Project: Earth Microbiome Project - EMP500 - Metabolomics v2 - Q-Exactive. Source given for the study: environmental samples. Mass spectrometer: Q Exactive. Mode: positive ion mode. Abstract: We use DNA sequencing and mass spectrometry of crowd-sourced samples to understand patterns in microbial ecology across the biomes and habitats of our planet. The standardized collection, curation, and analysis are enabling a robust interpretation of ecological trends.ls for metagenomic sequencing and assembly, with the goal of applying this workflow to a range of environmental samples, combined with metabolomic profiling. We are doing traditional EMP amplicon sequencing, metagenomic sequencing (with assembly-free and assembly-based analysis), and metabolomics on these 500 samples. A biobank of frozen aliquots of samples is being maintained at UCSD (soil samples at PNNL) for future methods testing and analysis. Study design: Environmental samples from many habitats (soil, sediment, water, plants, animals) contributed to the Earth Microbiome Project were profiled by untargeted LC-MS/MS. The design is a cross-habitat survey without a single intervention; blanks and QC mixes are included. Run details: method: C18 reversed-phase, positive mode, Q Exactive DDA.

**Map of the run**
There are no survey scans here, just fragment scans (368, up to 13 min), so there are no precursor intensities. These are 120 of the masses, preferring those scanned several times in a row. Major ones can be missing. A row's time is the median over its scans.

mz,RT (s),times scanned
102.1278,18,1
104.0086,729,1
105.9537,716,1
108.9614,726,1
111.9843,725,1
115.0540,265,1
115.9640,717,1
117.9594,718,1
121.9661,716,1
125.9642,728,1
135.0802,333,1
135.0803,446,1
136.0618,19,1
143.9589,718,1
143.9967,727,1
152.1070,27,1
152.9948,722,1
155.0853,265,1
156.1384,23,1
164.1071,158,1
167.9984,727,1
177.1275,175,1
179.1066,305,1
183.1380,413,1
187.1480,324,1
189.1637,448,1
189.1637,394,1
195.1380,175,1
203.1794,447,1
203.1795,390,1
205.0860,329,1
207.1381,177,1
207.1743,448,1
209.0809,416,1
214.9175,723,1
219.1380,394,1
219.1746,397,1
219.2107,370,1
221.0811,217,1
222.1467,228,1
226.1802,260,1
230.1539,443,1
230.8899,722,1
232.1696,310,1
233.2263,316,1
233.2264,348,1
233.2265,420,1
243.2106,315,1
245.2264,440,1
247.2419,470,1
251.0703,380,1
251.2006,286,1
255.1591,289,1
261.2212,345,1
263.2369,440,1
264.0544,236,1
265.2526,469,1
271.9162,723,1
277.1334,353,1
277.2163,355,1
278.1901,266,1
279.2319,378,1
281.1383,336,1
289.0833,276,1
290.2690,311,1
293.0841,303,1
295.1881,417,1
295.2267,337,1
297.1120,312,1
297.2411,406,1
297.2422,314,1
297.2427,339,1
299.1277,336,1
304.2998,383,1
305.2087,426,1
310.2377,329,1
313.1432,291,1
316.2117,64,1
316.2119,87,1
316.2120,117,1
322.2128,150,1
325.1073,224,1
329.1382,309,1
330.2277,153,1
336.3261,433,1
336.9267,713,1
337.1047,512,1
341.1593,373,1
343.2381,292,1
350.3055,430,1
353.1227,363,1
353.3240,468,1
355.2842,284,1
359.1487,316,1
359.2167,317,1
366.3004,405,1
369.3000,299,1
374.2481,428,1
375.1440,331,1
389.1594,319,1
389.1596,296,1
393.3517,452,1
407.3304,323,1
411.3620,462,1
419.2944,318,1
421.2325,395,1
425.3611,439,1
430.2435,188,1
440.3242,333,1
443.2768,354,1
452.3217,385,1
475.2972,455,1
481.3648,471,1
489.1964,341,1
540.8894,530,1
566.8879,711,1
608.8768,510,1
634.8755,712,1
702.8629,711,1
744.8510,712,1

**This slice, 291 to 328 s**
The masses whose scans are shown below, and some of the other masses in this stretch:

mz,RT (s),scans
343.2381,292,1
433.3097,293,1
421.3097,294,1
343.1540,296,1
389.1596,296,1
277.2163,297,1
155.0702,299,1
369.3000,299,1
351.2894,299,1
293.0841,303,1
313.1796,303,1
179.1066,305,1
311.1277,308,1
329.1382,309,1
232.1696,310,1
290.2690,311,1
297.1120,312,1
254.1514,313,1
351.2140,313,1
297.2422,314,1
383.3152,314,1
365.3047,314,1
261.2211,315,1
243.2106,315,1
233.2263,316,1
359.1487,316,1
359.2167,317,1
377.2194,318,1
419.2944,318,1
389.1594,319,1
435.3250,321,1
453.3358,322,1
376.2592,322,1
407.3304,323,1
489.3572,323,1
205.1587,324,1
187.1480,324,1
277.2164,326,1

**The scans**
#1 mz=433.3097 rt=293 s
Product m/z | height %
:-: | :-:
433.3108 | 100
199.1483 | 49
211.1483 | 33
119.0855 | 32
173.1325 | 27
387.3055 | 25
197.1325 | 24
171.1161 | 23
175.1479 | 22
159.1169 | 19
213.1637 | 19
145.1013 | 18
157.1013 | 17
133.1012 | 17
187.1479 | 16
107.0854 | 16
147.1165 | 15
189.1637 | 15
Composition C30H41O2+; not identified further. (p = 0.99)

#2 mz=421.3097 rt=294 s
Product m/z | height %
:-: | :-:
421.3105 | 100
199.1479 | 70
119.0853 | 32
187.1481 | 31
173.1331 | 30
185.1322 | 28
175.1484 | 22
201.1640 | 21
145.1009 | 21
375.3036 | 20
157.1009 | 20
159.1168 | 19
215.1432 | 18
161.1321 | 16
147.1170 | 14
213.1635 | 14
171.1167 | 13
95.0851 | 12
Composition C29H41O2+; not identified further. (p = 1.00)

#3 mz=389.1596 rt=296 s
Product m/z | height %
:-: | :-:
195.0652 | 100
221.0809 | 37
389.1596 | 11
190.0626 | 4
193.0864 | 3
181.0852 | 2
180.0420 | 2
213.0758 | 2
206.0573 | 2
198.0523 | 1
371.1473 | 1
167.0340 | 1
C21H25O7+; most likely C21H24O7 as [M+H]+. No structure assigned. (p = 0.99).
Ranked candidates for C21H24O7 [M+H]+: COc1cc(OC)c(C(=O)C=Cc2cc(OC)c(OC)cc2OC)c(OC)c1, p=0.11; 1,3-bis(2,4,6-trimethoxyphenyl)prop-2-en-1-one, COc1cc(OC)c(C=CC(=O)c2c(OC)cc(OC)cc2OC)c(OC)c1, p=0.07; COc1cc(OC)c(C(=O)C=Cc2cc(OC)c(OC)c(OC)c2)c(OC)c1, p=0.04; 2,3,4,2',4',6'-Hexamethoxychalcone, COc1cc(OC)c(C(=O)C=Cc2ccc(OC)c(OC)c2OC)c(OC)c1, p=0.03; other, p=0.75

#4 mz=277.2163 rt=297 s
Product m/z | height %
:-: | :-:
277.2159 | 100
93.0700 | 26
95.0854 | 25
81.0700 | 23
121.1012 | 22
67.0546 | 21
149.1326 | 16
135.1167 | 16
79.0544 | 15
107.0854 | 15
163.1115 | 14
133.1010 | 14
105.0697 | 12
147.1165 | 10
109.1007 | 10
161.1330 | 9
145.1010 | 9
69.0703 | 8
Composition C18H29O2+; not identified further. (p = 1.00)

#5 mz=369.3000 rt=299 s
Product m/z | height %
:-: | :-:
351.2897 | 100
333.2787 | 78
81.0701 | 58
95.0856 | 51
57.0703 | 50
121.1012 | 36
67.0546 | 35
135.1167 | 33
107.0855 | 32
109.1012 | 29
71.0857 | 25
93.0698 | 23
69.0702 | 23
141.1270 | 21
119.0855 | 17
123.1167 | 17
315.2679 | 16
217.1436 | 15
Composition C22H41O4+; not identified further. (p = 0.99)

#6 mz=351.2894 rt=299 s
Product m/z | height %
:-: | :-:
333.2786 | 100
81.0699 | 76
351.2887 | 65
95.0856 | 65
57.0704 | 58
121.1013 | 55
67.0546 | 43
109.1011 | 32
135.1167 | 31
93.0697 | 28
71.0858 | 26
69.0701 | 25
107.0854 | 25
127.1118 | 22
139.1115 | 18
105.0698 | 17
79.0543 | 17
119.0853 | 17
Composition C22H39O3+; not identified further. (p = 1.00)

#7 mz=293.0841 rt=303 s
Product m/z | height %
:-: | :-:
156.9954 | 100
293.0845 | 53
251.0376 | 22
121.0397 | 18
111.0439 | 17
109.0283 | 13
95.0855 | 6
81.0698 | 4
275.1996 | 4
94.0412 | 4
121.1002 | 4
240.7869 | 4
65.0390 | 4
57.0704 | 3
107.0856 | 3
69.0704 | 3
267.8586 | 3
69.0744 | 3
Composition C15H17O4S+; not identified further. (p = 1.00) Class: Benzene and substituted derivatives.

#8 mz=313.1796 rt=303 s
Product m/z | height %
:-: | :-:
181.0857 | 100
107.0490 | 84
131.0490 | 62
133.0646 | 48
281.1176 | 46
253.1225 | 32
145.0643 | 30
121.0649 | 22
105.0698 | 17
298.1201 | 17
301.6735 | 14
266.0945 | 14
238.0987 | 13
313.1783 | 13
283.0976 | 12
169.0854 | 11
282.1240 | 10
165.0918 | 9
Composition C20H25O3+; not identified further. (p = 0.91)

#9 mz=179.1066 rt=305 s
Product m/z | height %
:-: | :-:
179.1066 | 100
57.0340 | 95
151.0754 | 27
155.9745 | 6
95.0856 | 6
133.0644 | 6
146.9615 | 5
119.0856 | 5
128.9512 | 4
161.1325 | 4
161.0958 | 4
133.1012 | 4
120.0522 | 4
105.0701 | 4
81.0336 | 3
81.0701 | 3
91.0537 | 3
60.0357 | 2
Composition C11H15O2+; not identified further. (p = 1.00)

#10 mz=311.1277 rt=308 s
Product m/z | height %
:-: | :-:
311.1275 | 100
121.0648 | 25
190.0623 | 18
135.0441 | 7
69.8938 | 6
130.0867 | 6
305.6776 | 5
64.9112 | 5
Composition C19H19O4+; not identified further. (p = 0.90).
Ranked candidates for C19H18O4 [M+H]+: 7-methoxy-2-[2-(3-methoxyphenyl)ethyl]chromen-4-one, COc1cccc(CCc2cc(=O)c3ccc(OC)cc3o2)c1, p=0.17; COc1ccc(CCc2cc(=O)c3cc(OC)ccc3o2)cc1, p=0.15; COc1cccc(CCc2cc(=O)c3cc(OC)ccc3o2)c1, p=0.15; 7-methoxy-2-[2-(4-methoxyphenyl)ethyl]chromen-4-one, COc1ccc(CCc2cc(=O)c3ccc(OC)cc3o2)cc1, p=0.12; 2-[2-[3-(hydroxymethyl)phenyl]ethyl]-6-methoxychromen-4-one, COc1ccc2oc(CCc3cccc(CO)c3)cc(=O)c2c1, p=0.03; other, p=0.38

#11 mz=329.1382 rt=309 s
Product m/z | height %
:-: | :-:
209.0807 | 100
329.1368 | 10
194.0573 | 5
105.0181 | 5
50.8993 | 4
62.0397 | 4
Ion formula probably C19H21O5+. (p = 0.88)

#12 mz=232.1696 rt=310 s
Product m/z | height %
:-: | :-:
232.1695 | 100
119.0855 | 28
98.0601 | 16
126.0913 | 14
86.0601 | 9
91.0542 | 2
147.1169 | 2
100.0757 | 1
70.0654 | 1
Composition C15H22NO+; not identified further. (p = 1.00) Class: Benzene and substituted derivatives.

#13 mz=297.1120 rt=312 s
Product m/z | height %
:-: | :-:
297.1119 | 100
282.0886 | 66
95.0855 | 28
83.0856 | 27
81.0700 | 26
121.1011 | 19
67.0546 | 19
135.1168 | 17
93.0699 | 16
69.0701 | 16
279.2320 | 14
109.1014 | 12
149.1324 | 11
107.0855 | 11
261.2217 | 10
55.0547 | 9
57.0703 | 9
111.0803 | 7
C18H17O4+; most likely C18H16O4 as [M+H]+. No structure assigned. (p = 0.92)

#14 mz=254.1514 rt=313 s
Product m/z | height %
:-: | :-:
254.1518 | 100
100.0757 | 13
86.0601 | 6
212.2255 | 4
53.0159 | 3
C15H21NNaO+; most likely C15H21NO as [M+Na]+. No structure assigned. (p = 0.90) Class: Benzene and substituted derivatives. This ion alone may not settle the call.

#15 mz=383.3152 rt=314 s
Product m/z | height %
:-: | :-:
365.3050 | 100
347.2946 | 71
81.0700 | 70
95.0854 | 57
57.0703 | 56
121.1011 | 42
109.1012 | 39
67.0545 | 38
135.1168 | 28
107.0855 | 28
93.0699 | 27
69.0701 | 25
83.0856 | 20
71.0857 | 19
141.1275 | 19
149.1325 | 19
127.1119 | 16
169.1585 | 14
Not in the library, but it fragments like FA 22:1 offset by +43.9898 = +CO2. Likely C23H42O4, observed as [M+H]+. The scaffold is a hypothesis.

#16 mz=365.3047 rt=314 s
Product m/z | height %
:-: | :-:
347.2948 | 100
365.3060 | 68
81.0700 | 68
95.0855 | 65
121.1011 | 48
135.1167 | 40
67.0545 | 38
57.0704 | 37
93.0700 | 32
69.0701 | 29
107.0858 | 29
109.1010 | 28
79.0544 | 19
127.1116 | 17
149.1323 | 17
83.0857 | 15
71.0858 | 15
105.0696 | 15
Appears at about the same time as scan 15, and the two masses fit one molecule, C23H42O4, as [M+H]+ there and [M+H-H2O]+ here. The ion is then C23H41O3+.

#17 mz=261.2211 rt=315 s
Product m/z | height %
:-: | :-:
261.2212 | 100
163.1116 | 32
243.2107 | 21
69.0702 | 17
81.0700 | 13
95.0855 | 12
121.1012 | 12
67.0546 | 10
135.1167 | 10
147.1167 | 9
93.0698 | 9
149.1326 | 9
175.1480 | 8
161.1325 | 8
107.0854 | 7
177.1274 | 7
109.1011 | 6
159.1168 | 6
Composition C18H29O+; not identified further. (p = 1.00)

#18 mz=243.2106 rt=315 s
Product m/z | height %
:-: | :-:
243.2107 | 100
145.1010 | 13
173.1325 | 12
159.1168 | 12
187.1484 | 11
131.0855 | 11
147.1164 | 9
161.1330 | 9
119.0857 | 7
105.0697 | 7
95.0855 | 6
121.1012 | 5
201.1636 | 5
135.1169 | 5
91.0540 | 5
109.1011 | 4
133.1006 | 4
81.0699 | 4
Composition C18H27+; not identified further. (p = 1.00)

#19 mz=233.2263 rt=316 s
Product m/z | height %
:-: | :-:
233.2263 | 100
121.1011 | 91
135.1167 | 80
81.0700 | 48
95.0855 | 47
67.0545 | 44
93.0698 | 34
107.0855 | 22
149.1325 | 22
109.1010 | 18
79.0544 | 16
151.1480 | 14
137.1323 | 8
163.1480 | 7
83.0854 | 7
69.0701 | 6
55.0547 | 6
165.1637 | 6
Composition C17H29+; not identified further. (p = 1.00)

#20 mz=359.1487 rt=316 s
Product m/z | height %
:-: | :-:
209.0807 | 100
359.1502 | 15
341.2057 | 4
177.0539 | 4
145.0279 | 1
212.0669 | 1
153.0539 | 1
Composition C20H23O6+; not identified further. (p = 0.93).
Ranked candidates for C20H22O6 [M+H]+: 5,4'-dihydroxy-7-ethoxy-3'-methoxy-6,8-dimethylflavanone, CCOc1c(C)c(O)c2c(c1C)OC(c1ccc(O)c(OC)c1)CC2=O, p=0.17; CCCCOc1cc(O)c2c(c1)OC(c1ccc(OC)c(O)c1)CC2=O, p=0.05; other, p=0.78

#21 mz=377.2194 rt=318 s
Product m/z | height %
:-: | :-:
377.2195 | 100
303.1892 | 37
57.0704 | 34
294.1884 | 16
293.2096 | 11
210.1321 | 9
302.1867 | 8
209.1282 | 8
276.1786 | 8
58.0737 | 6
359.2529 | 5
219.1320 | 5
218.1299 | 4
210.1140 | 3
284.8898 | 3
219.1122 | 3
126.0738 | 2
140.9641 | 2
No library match. Formula: undetermined. Neutral losses: C2H5NO2 to 302.1867. Fragments with one fitting formula: 57.0704 C4H9+.

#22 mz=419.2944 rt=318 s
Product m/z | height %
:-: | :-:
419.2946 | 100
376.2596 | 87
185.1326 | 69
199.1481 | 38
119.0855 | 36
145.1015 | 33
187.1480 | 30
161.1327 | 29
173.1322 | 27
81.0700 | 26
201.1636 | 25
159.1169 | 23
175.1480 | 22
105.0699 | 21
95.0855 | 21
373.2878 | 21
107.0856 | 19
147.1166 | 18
Ion formula probably C29H39O2+. (p = 0.77)

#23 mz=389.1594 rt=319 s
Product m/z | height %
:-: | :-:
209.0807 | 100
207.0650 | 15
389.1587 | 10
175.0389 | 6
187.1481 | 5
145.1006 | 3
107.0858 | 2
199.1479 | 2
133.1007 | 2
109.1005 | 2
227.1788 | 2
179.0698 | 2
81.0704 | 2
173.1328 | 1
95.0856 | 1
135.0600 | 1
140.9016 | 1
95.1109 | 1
Ion formula probably C21H25O7+. (p = 0.74)

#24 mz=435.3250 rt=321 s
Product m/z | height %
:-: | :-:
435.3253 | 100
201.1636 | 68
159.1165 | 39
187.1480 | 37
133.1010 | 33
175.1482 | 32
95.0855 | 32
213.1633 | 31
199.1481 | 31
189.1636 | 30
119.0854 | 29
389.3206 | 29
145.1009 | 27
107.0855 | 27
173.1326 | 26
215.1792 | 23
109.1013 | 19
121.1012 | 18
Composition C30H43O2+; not identified further. (p = 1.00) Class: Prenol lipids.

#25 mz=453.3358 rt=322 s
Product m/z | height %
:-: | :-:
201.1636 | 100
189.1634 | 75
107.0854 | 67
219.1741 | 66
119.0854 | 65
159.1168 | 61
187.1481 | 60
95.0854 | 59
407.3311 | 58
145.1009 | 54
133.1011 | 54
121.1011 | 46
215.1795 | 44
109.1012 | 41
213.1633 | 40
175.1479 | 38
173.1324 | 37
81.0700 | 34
Composition C30H45O3+; not identified further. (p = 1.00) Class: Prenol lipids.

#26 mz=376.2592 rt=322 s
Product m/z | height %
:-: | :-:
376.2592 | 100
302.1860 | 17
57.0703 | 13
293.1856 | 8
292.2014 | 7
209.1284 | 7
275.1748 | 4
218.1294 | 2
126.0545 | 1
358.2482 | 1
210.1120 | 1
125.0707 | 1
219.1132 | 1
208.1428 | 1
Composition C21H34N3O3+; not identified further. (p = 0.97) Class: Benzene and substituted derivatives.

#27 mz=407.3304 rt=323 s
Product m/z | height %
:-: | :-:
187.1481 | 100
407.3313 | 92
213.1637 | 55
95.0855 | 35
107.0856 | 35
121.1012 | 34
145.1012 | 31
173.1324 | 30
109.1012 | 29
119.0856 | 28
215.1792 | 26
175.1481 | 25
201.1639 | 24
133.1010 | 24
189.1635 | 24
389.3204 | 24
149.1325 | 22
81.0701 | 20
Composition C29H43O+; not identified further. (p = 0.95)

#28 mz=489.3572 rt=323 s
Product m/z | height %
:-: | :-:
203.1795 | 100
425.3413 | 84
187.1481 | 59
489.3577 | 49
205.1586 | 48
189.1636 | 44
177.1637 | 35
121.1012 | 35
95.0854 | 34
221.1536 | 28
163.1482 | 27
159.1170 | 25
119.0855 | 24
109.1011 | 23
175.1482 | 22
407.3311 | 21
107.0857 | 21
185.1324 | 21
[M+H]+ of C30H48O5; probably bayogenin, CC1(C)CCC2(C(=O)O)CCC3(C)C(=CCC4C5(C)CC(O)C(O)C(C)(CO)C5CCC43C)C2C1 or a near isomer. (p = 0.72).
Ranked candidates for C30H48O5 [M+H]+: bayogenin, CC1(C)CCC2(C(=O)O)CCC3(C)C(=CCC4C5(C)CC(O)C(O)C(C)(CO)C5CCC43C)C2C1, p=0.13; Asiatic Acid, CC1CCC2(C(=O)O)CCC3(C)C(=CCC4C5(C)CC(O)C(O)C(C)(CO)C5CCC43C)C2C1C, p=0.13; other, p=0.74

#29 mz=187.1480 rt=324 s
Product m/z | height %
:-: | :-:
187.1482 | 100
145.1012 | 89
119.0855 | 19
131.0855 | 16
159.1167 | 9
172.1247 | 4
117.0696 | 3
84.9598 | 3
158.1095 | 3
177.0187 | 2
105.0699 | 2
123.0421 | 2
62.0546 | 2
Composition C14H19+; not identified further. (p = 1.00)

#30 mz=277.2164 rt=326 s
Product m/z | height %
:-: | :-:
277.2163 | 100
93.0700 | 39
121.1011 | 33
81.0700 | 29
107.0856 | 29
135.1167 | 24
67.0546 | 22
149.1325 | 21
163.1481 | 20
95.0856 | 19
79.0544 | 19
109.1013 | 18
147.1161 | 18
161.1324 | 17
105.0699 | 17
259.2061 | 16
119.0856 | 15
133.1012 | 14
Composition C18H29O2+; not identified further. (p = 1.00)

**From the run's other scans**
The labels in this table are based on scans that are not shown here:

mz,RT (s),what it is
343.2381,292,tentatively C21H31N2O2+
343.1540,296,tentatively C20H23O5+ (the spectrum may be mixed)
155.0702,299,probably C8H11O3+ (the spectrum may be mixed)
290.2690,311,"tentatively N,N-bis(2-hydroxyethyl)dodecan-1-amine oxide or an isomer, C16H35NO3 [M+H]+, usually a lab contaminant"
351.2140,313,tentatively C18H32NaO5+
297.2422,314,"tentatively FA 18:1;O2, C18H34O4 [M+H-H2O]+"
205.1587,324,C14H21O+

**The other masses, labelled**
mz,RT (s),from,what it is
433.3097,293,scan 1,C30H41O2+
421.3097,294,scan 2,C29H41O2+
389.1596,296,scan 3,probably C21H24O7 [M+H]+
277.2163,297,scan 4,C18H29O2+
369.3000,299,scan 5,C22H41O4+
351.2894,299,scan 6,C22H39O3+
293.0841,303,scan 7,C15H17O4S+
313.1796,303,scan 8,C20H25O3+
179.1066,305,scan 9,C11H15O2+
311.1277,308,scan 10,C19H19O4+
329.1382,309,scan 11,tentatively C19H21O5+
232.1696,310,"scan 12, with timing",probably [M+H]+ of the molecule that gives 254.1514 (C15H21NO)
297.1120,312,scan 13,probably C18H16O4 [M+H]+
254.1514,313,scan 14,probably C15H21NO [M+Na]+
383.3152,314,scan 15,probably C23H42O4 [M+H]+
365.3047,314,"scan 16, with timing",probably [M+H-H2O]+ of the molecule that gives 383.3152 (C23H42O4)
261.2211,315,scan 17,C18H29O+
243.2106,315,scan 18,C18H27+
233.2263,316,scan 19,C17H29+
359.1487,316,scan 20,C20H23O6+
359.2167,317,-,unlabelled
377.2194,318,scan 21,unlabelled
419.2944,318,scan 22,tentatively C29H39O2+
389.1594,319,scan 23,tentatively C21H25O7+
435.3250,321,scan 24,C30H43O2+
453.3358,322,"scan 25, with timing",probably [M+H-2H2O]+ of the molecule that gives 489.3572 (likely bayogenin or an isomer)
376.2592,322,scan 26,C21H34N3O3+
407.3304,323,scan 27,C29H43O+
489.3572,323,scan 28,"likely bayogenin or an isomer, C30H48O5 [M+H]+"
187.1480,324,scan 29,C14H19+
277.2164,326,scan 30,C18H29O2+

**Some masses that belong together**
- At 313 s, 2 masses probably come from one molecule, C15H21NO: 254.1514 [M+Na]+ and 232.1696 [M+H]+.
- At 314 s, 2 masses probably come from one molecule, C23H42O4: 383.3152 [M+H]+ and 365.3047 [M+H-H2O]+.
- At 323 s, 2 masses probably come from one molecule, likely bayogenin or an isomer (C30H48O5): 489.3572 [M+H]+ and 453.3358 [M+H-2H2O]+.